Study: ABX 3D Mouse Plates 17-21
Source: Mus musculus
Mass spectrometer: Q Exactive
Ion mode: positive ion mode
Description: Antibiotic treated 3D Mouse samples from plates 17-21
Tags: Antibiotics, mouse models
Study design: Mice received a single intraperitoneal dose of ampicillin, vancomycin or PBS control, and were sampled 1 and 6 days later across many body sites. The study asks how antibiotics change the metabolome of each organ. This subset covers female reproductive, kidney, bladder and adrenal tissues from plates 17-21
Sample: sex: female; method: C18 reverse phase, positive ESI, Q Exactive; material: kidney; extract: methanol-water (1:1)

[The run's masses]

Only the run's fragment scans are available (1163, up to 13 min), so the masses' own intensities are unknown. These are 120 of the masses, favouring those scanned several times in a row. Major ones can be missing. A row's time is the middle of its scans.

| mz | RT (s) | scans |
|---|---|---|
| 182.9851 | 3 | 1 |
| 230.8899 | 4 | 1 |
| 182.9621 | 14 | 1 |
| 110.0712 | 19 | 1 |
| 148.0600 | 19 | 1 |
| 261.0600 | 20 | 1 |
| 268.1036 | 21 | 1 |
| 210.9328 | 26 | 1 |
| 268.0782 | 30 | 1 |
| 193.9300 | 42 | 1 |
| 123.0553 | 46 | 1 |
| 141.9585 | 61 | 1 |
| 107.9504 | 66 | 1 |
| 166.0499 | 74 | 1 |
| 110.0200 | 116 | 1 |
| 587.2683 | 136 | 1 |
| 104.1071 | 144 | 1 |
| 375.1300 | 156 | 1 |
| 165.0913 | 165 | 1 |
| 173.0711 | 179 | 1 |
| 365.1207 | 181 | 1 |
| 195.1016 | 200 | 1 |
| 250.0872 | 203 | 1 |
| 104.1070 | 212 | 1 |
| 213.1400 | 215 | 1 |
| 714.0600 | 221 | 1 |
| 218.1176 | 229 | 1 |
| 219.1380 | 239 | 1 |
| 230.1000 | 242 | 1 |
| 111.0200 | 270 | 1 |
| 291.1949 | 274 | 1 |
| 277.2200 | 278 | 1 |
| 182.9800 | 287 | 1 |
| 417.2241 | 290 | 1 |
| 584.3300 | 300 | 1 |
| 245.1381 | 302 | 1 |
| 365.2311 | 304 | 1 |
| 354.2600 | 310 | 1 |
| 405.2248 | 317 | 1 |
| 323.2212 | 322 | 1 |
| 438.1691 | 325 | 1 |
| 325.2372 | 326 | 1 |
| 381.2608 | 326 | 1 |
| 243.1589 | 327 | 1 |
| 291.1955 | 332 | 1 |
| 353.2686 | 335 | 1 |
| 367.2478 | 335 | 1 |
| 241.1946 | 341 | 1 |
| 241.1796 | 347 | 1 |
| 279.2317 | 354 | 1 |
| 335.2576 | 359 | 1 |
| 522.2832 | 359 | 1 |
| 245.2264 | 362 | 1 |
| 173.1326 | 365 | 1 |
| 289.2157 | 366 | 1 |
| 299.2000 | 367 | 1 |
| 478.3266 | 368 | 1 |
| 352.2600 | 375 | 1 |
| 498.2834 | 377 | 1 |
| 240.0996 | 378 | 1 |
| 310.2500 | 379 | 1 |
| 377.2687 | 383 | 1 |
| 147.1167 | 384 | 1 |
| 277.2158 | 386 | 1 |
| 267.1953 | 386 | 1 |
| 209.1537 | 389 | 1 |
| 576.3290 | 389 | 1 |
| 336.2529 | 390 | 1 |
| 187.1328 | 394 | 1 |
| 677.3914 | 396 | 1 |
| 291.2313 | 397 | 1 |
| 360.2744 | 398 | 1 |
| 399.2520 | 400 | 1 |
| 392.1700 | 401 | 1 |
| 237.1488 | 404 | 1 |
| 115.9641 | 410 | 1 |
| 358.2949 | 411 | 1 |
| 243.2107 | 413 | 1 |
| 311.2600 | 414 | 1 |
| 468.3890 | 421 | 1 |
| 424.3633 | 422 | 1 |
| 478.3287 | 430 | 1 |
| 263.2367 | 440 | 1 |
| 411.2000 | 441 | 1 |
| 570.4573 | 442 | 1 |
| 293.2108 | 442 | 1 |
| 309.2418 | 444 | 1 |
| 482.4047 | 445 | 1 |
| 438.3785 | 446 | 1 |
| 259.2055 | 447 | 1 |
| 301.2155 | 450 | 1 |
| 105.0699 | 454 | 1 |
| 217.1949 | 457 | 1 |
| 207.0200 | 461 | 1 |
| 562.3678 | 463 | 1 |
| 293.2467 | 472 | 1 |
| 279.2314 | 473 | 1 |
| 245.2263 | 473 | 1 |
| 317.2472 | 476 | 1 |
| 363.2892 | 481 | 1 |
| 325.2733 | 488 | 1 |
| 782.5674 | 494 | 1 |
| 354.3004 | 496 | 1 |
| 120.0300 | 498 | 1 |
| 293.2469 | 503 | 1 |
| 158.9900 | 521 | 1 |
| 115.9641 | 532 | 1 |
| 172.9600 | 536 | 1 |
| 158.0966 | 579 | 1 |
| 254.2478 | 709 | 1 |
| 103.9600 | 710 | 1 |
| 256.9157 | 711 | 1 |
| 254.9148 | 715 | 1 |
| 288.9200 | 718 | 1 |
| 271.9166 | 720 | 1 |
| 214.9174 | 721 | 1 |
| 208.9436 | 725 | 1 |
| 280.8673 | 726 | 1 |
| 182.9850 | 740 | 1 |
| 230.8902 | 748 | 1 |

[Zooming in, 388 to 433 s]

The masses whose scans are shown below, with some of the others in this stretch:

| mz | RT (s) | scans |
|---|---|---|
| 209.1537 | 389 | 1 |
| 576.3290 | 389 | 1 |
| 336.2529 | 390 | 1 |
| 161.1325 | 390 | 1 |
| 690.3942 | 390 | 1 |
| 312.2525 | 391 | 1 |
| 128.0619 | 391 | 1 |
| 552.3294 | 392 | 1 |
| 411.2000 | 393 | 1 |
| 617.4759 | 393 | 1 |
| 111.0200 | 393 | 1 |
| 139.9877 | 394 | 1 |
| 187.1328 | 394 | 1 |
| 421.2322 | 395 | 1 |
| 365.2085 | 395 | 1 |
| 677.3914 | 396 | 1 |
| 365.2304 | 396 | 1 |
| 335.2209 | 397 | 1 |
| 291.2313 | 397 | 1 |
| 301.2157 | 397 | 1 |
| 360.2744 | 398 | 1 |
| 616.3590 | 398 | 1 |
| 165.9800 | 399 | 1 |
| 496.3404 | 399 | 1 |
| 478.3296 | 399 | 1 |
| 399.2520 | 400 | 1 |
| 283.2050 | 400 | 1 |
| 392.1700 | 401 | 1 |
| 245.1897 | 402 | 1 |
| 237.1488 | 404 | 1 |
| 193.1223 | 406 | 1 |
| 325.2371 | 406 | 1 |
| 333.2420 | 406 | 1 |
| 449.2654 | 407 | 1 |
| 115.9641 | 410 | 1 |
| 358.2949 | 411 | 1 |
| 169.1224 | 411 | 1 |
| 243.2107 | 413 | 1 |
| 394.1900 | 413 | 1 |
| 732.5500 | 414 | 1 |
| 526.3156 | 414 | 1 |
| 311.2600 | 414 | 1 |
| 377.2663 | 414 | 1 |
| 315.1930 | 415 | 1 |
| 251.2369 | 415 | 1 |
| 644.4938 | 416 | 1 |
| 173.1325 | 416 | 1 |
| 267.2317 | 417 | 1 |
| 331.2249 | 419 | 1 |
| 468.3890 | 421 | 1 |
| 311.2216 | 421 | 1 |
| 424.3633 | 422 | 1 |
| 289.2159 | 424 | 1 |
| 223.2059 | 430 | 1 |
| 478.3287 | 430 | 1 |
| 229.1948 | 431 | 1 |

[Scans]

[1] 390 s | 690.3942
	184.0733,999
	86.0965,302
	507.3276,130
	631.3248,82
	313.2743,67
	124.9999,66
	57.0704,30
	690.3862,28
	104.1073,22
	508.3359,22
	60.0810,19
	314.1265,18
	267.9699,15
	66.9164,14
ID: Ion formula C32H62NNaO11P+; adduct and structure open. Likely class: Glycerophospholipids.
Peak formulas, by exact mass: 86.0965 C5H12N+; 313.2743 C19H37O3+; 507.3276 C27H48NaO7+

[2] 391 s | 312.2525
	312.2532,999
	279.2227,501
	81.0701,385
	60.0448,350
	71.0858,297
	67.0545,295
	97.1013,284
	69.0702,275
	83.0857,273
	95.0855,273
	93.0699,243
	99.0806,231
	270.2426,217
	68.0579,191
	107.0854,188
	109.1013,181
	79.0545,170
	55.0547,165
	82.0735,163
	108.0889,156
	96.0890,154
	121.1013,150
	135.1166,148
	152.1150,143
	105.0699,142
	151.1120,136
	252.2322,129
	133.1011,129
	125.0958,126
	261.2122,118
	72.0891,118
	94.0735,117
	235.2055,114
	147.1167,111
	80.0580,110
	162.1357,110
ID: Tentative composition C18H34NO3+.
Peak formulas, by exact mass: 55.0547 C4H7+; 60.0448 C2H6NO+; 67.0545 C5H7+; 69.0702 C5H9+; 71.0858 C5H11+; 79.0545 C6H7+; 81.0701 C6H9+; 83.0857 C6H11+; 93.0699 C7H9+; 95.0855 C7H11+; 97.1013 C7H13+; 99.0806 C6H11O+; 105.0699 C8H9+; 107.0854 C8H11+; 109.1013 C8H13+; 121.1013 C9H13+; 125.0958 C8H13O+; 133.1011 C10H13+; 135.1166 C10H15+; 147.1167 C11H15+; 151.1120 C10H15O+; 235.2055 C16H27O+; 252.2322 C16H30NO+; 270.2426 C16H32NO2+; 312.2532 precursor

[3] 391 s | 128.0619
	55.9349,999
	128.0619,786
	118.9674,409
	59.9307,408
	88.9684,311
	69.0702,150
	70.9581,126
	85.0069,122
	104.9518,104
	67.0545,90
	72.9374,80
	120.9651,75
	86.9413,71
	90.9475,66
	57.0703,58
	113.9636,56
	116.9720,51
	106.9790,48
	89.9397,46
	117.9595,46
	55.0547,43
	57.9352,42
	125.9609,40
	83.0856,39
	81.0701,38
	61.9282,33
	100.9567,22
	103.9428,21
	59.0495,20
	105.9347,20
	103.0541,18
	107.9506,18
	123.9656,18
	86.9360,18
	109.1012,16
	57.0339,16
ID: Low-mass fragments fit 67.0545 C5H7+.

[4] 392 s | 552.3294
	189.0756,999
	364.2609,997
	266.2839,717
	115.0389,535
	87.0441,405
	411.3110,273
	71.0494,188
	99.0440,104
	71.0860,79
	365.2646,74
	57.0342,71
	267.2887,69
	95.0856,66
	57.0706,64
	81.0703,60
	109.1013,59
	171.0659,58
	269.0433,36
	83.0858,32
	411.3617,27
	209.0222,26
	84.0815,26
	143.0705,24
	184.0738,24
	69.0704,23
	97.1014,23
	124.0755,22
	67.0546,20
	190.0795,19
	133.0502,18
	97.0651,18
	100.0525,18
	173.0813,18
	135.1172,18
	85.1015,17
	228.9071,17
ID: Tentative composition C26H51NO9P+.
Peak formulas, by exact mass: 57.0342 C3H5O+; 57.0706 C4H9+; 71.0494 C4H7O+; 71.0860 C5H11+; 81.0703 C6H9+; 87.0441 C4H7O2+; 95.0856 C7H11+; 99.0440 C5H7O2+; 109.1013 C8H13+; 115.0389 C5H7O3+; 171.0659 C8H11O4+; 189.0756 C8H13O5+; 266.2839 C18H36N+; 364.2609 C18H39NO4P+; 411.3110 C24H43O5+

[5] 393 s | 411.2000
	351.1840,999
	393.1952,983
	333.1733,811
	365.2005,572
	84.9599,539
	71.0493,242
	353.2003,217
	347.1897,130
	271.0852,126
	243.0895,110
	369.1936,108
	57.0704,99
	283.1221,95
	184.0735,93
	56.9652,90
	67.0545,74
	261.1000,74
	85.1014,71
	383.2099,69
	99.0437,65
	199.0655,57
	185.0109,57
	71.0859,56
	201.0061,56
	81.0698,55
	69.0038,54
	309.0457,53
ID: Low-mass fragments fit 99.0437 C5H7O2+, 85.1014 C6H13+, 81.0698 C6H9+, 71.0859 C5H11+, 71.0493 C4H7O+, 67.0545 C5H7+, 57.0704 C4H9+.

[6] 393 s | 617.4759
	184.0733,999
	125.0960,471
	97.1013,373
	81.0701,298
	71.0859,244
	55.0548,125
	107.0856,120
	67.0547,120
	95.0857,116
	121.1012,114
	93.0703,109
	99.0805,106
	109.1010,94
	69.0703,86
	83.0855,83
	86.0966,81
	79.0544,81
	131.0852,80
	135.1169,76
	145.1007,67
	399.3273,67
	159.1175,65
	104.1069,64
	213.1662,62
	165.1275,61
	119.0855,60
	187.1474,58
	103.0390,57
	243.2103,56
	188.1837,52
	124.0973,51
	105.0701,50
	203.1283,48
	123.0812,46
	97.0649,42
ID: Low-mass fragments fit 165.1275 C11H17O+, 145.1007 C11H13+, 135.1169 C10H15+, 131.0852 C10H11+, 125.0960 C8H13O+, 121.1012 C9H13+, 119.0855 C9H11+, 109.1010 C8H13+, 107.0856 C8H11+, 104.1069 C5H14NO+, 103.0390 C4H7O3+, 99.0805 C6H11O+, 97.1013 C7H13+, 95.0857 C7H11+, 93.0703 C7H9+, 86.0966 C5H12N+, 83.0855 C6H11+, 81.0701 C6H9+, 79.0544 C6H7+, 71.0859 C5H11+, 69.0703 C5H9+, 67.0547 C5H7+.

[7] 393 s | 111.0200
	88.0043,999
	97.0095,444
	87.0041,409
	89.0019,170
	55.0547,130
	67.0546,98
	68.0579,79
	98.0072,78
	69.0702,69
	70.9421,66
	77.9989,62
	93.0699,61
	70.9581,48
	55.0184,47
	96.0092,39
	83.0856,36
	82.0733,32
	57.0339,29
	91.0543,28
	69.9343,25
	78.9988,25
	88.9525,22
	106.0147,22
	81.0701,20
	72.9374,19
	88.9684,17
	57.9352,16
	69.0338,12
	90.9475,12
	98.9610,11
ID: Unassigned.

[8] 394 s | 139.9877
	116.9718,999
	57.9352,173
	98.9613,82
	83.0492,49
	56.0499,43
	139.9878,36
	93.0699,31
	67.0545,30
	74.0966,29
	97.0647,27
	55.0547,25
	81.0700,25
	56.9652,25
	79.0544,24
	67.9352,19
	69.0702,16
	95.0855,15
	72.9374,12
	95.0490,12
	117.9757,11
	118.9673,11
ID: Likely inorganic or metal-containing ion. This scan alone may not settle the call.

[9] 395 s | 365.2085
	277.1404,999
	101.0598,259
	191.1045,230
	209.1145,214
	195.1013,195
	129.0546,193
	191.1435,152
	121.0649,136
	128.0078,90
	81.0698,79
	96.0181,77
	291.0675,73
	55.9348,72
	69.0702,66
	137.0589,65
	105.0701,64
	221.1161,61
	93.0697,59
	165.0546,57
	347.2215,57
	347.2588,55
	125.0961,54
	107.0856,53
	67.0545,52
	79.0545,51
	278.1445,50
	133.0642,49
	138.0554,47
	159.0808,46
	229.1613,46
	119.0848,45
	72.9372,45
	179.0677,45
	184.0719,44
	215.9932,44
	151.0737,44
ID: Tentative composition C22H30NaO3+. This scan alone may not settle the call.
Peak formulas, by exact mass: 67.0545 C5H7+; 69.0702 C5H9+; 79.0545 C6H7+; 81.0698 C6H9+; 93.0697 C7H9+; 101.0598 C5H9O2+; 105.0701 C8H9+; 107.0856 C8H11+; 119.0848 C9H11+; 121.0649 C8H9O+; 125.0961 C8H13O+; 129.0546 C6H9O3+; 133.0642 C9H9O+; 137.0589 C8H9O2+; 151.0737 C7H12NaO2+; 159.0808 C11H11O+; 165.0546 C9H9O3+; 179.0677 C8H12NaO3+; 191.1045 C10H16NaO2+; 191.1435 C13H19O+; 195.1013 C11H15O3+; 209.1145 C10H18NaO3+
Structure candidates for C22H30O3 [M+Na]+, most likely first: megestrol, CC(=O)C1(O)CCC2C3C=C(C)C4=CC(=O)CCC4(C)C3CCC21C 0.21; none of these 0.79

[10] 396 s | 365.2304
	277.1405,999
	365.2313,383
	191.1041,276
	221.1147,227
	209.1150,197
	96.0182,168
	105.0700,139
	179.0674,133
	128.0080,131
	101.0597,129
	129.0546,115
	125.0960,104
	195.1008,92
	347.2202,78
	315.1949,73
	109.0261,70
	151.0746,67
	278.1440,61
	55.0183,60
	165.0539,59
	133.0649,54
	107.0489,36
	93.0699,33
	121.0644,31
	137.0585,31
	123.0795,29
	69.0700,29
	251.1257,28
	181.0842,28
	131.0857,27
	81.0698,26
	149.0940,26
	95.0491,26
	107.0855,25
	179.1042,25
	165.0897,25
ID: Low-mass fragments fit 129.0546 C6H9O3+, 125.0960 C8H13O+, 105.0700 C8H9+, 101.0597 C5H9O2+, 55.0183 C3H3O+. Tentative formulas, best first: C19H34NaO5+, score 0.13.

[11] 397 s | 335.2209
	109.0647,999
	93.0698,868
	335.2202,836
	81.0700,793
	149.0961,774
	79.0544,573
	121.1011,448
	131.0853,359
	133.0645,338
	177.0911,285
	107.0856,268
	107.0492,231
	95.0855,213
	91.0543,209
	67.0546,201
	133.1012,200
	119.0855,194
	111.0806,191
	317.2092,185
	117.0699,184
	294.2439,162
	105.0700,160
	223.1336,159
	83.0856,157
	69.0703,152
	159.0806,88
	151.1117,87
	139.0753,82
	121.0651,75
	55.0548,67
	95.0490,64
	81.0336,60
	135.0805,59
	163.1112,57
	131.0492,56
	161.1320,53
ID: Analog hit: FA 18:4;O | [M+H]+ | delta +42.0106 | +C2H2O. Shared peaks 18, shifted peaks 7. So [M+H]+ of C20H30O4. The link is tentative.
Peak formulas, by exact mass: 55.0548 C4H7+; 67.0546 C5H7+; 69.0703 C5H9+; 79.0544 C6H7+; 81.0700 C6H9+; 83.0856 C6H11+; 91.0543 C7H7+; 93.0698 C7H9+; 95.0490 C6H7O+; 95.0855 C7H11+; 105.0700 C8H9+; 107.0492 C7H7O+; 107.0856 C8H11+; 109.0647 C7H9O+; 111.0806 C7H11O+; 117.0699 C9H9+; 119.0855 C9H11+; 121.0651 C8H9O+; 121.1011 C9H13+; 131.0853 C10H11+; 133.0645 C9H9O+; 133.1012 C10H13+; 135.0805 C9H11O+; 139.0753 C8H11O2+; 149.0961 C10H13O+; 151.1117 C10H15O+; 159.0806 C11H11O+; 161.1320 C12H17+; 163.1112 C11H15O+; 177.0911 C11H13O2+; 335.2202 precursor

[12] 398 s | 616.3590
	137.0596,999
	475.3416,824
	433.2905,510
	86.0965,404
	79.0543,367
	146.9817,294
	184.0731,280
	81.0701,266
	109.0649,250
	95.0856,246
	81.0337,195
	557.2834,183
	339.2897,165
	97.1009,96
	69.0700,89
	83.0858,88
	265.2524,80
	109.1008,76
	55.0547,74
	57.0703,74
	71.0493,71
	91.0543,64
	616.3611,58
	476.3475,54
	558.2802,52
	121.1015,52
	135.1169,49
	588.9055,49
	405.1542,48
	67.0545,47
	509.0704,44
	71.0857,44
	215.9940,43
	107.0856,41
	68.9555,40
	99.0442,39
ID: Ion formula C29H56NNaO9P+; adduct and structure open. Likely class: Glycerophospholipids. This scan alone may not settle the call.
Peak formulas, by exact mass: 55.0547 C4H7+; 57.0703 C4H9+; 67.0545 C5H7+; 69.0700 C5H9+; 71.0493 C4H7O+; 71.0857 C5H11+; 79.0543 C6H7+; 81.0337 C5H5O+; 81.0701 C6H9+; 83.0858 C6H11+; 86.0965 C5H12N+; 91.0543 C7H7+; 95.0856 C7H11+; 97.1009 C7H13+; 107.0856 C8H11+; 109.0649 C7H9O+; 109.1008 C8H13+; 121.1015 C9H13+; 135.1169 C10H15+; 137.0596 C8H9O2+; 146.9817 C2H5NaO4P+; 265.2524 C18H33O+; 339.2897 C21H39O3+; 557.2834 C26H47NaO9P+; 558.2802 C25H46NNaO9P+; 616.3611 precursor

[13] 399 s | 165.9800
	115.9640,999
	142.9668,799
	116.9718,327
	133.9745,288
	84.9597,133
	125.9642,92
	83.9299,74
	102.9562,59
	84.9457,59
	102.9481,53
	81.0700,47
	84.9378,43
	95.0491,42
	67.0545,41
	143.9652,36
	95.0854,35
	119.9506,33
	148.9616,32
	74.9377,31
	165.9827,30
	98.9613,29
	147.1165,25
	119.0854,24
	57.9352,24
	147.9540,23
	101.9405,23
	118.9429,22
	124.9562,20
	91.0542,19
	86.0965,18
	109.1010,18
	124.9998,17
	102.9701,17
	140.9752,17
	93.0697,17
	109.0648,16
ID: Likely inorganic or metal-containing ion.

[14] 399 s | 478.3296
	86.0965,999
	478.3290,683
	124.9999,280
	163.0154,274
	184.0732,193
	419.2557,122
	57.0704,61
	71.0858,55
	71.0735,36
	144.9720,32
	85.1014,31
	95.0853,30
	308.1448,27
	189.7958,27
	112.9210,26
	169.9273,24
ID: A weak lead: LPC 16:0, C24H50NO7P, [M+H-H2O]+.
Peak formulas, by exact mass: 57.0704 C4H9+; 71.0858 C5H11+; 86.0965 C5H12N+; 124.9999 C2H6O4P+; 163.0154 C5H8O4P+; 184.0732 C5H15NO4P+; 419.2557 C21H40O6P+; 478.3290 precursor

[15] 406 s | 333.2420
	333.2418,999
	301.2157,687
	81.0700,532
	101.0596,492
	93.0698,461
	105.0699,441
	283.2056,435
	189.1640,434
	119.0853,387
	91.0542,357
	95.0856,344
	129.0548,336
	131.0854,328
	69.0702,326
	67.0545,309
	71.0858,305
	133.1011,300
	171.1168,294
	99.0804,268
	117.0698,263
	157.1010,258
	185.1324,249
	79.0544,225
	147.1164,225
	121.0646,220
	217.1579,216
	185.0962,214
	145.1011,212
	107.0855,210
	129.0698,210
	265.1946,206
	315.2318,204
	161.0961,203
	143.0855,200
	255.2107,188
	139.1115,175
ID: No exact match. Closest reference: PGB1, CCCCCC(O)C=CC1=C(CCCCCCC(=O)O)C(=O)CC1 ([M+H-H2O]+ 319.2268), shifted by +14.0157 (+CH2). 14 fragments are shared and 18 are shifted. Ion formula C21H33O3+. The scaffold is a hypothesis.
Peak formulas, by exact mass: 67.0545 C5H7+; 69.0702 C5H9+; 71.0858 C5H11+; 79.0544 C6H7+; 81.0700 C6H9+; 91.0542 C7H7+; 93.0698 C7H9+; 95.0856 C7H11+; 101.0596 C5H9O2+; 105.0699 C8H9+; 107.0855 C8H11+; 117.0698 C9H9+; 119.0853 C9H11+; 129.0548 C6H9O3+; 129.0698 C10H9+; 131.0854 C10H11+; 133.1011 C10H13+; 143.0855 C11H11+; 145.1011 C11H13+; 147.1164 C11H15+; 157.1010 C12H13+; 161.0961 C11H13O+; 171.1168 C13H15+; 185.1324 C14H17+; 255.2107 C19H27+; 265.1946 C20H25+; 283.2056 C20H27O+; 301.2157 C20H29O2+; 315.2318 C21H31O2+; 333.2418 precursor

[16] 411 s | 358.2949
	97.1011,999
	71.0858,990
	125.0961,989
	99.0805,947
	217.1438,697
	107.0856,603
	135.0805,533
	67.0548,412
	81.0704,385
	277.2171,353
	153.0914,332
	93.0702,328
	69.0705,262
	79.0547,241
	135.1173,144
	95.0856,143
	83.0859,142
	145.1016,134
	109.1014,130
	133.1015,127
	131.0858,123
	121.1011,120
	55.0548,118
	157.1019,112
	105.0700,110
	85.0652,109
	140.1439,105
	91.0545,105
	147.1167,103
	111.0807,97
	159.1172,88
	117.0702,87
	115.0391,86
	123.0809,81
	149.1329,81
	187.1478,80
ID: Ion formula C20H40NO4+; adduct and structure open. Likely class: Fatty Acyls.
Peak formulas, by exact mass: 55.0548 C4H7+; 67.0548 C5H7+; 69.0705 C5H9+; 71.0858 C5H11+; 79.0547 C6H7+; 81.0704 C6H9+; 83.0859 C6H11+; 85.0652 C5H9O+; 91.0545 C7H7+; 93.0702 C7H9+; 95.0856 C7H11+; 97.1011 C7H13+; 99.0805 C6H11O+; 105.0700 C8H9+; 107.0856 C8H11+; 109.1014 C8H13+; 111.0807 C7H11O+; 115.0391 C5H7O3+; 117.0702 C9H9+; 121.1011 C9H13+; 123.0809 C8H11O+; 125.0961 C8H13O+; 131.0858 C10H11+; 133.1015 C10H13+; 135.0805 C9H11O+; 135.1173 C10H15+; 140.1439 C9H18N+; 145.1016 C11H13+; 147.1167 C11H15+; 149.1329 C11H17+; 153.0914 C9H13O2+; 157.1019 C12H13+; 159.1172 C12H15+; 187.1478 C14H19+; 217.1438 C11H21O4+

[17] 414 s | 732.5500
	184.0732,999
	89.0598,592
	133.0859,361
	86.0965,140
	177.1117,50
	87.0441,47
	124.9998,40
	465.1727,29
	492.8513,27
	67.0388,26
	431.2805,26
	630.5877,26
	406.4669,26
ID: Lipid: PC 32:1 (C40H78NO8P, [M+H]+).
Peak formulas, by exact mass: 86.0965 C5H12N+; 87.0441 C4H7O2+; 184.0732 C5H15NO4P+

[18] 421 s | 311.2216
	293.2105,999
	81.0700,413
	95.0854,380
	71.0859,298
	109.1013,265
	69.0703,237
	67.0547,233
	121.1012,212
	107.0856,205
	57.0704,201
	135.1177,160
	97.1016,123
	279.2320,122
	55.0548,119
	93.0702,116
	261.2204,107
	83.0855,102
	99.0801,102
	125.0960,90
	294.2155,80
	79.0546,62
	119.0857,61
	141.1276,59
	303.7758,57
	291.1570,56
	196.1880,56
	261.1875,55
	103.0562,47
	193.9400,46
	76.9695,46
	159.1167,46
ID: Level 3: related to the [M+H-H2O]+ ion of 8-hydroxy-8-(3-octyloxiran-2-yl)octanoic acid, CCCCCCCCC1OC1C(O)CCCCCCC(=O)O, with +O -H2 (+13.9793 Da). 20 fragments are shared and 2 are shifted. That gives C18H31O4+. The scaffold is a hypothesis.
Peak formulas, by exact mass: 55.0548 C4H7+; 57.0704 C4H9+; 67.0547 C5H7+; 69.0703 C5H9+; 71.0859 C5H11+; 79.0546 C6H7+; 81.0700 C6H9+; 83.0855 C6H11+; 93.0702 C7H9+; 95.0854 C7H11+; 97.1016 C7H13+; 99.0801 C6H11O+; 107.0856 C8H11+; 109.1013 C8H13+; 119.0857 C9H11+; 121.1012 C9H13+; 125.0960 C8H13O+; 135.1177 C10H15+; 141.1276 C9H17O+; 159.1167 C12H15+; 293.2105 C18H29O3+

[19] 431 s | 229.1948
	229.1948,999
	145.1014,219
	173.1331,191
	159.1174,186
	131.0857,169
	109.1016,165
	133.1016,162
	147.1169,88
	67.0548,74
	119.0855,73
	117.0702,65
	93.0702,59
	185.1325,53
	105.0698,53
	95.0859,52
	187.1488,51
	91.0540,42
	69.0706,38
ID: Ion formula C17H25+; adduct and structure open.
Peak formulas, by exact mass: 67.0548 C5H7+; 69.0706 C5H9+; 91.0540 C7H7+; 93.0702 C7H9+; 95.0859 C7H11+; 105.0698 C8H9+; 109.1016 C8H13+; 117.0702 C9H9+; 119.0855 C9H11+; 131.0857 C10H11+; 133.1016 C10H13+; 145.1014 C11H13+; 147.1169 C11H15+; 159.1174 C12H15+; 173.1331 C13H17+; 185.1325 C14H17+; 187.1488 C14H19+; 229.1948 precursor

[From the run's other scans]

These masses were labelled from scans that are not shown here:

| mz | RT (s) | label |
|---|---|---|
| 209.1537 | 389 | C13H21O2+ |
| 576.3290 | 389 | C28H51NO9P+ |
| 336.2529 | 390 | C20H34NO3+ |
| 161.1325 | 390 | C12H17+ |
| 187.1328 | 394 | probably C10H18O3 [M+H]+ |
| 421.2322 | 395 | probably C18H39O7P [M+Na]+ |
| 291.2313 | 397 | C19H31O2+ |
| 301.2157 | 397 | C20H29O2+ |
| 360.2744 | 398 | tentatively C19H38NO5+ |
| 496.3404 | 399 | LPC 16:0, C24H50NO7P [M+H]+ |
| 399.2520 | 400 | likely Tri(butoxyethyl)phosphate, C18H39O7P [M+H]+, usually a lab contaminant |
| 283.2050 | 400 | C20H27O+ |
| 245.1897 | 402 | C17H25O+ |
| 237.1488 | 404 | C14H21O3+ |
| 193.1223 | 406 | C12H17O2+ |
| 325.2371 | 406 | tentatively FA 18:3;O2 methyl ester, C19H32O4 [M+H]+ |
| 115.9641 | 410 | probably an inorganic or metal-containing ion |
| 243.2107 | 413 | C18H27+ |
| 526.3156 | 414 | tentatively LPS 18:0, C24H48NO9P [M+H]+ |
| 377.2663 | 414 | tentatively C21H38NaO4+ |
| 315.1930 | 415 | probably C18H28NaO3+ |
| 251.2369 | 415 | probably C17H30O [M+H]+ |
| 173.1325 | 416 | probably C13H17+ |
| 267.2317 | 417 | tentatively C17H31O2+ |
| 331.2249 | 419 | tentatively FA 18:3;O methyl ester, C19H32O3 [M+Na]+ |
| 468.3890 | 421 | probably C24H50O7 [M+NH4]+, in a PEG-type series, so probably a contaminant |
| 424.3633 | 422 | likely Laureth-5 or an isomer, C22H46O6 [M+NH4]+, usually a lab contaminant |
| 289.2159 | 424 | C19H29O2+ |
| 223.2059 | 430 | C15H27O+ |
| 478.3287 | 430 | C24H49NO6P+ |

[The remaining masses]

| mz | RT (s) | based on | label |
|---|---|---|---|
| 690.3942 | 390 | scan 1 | C32H62NNaO11P+ |
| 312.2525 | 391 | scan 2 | tentatively C18H34NO3+ |
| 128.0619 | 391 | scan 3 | unassigned |
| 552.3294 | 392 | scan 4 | tentatively C26H51NO9P+ |
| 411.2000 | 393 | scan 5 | unassigned |
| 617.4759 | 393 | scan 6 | unassigned |
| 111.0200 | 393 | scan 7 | unassigned |
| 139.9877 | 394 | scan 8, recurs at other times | probably an inorganic or metal-containing ion (perhaps background, or a peak's tail) |
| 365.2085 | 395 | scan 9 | tentatively C22H30NaO3+ |
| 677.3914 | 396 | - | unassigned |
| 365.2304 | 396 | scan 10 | unassigned |
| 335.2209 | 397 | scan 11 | probably C20H30O4 [M+H]+ |
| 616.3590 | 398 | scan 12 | probably C29H56NNaO9P+ |
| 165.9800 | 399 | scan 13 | probably an inorganic or metal-containing ion |
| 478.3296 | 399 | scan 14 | tentatively LPC 16:0, C24H50NO7P [M+H-H2O]+ |
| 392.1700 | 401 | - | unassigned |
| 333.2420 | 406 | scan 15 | C21H33O3+ |
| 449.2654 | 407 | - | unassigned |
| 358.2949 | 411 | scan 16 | C20H40NO4+ |
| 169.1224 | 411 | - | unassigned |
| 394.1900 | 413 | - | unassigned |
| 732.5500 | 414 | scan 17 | PC 32:1, C40H78NO8P [M+H]+ |
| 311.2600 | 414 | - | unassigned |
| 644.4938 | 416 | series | probably a PEG-type polymer or detergent, one of a series with steps of C2H4O |
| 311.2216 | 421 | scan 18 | C18H31O4+ |
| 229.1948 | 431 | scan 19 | C17H25+ |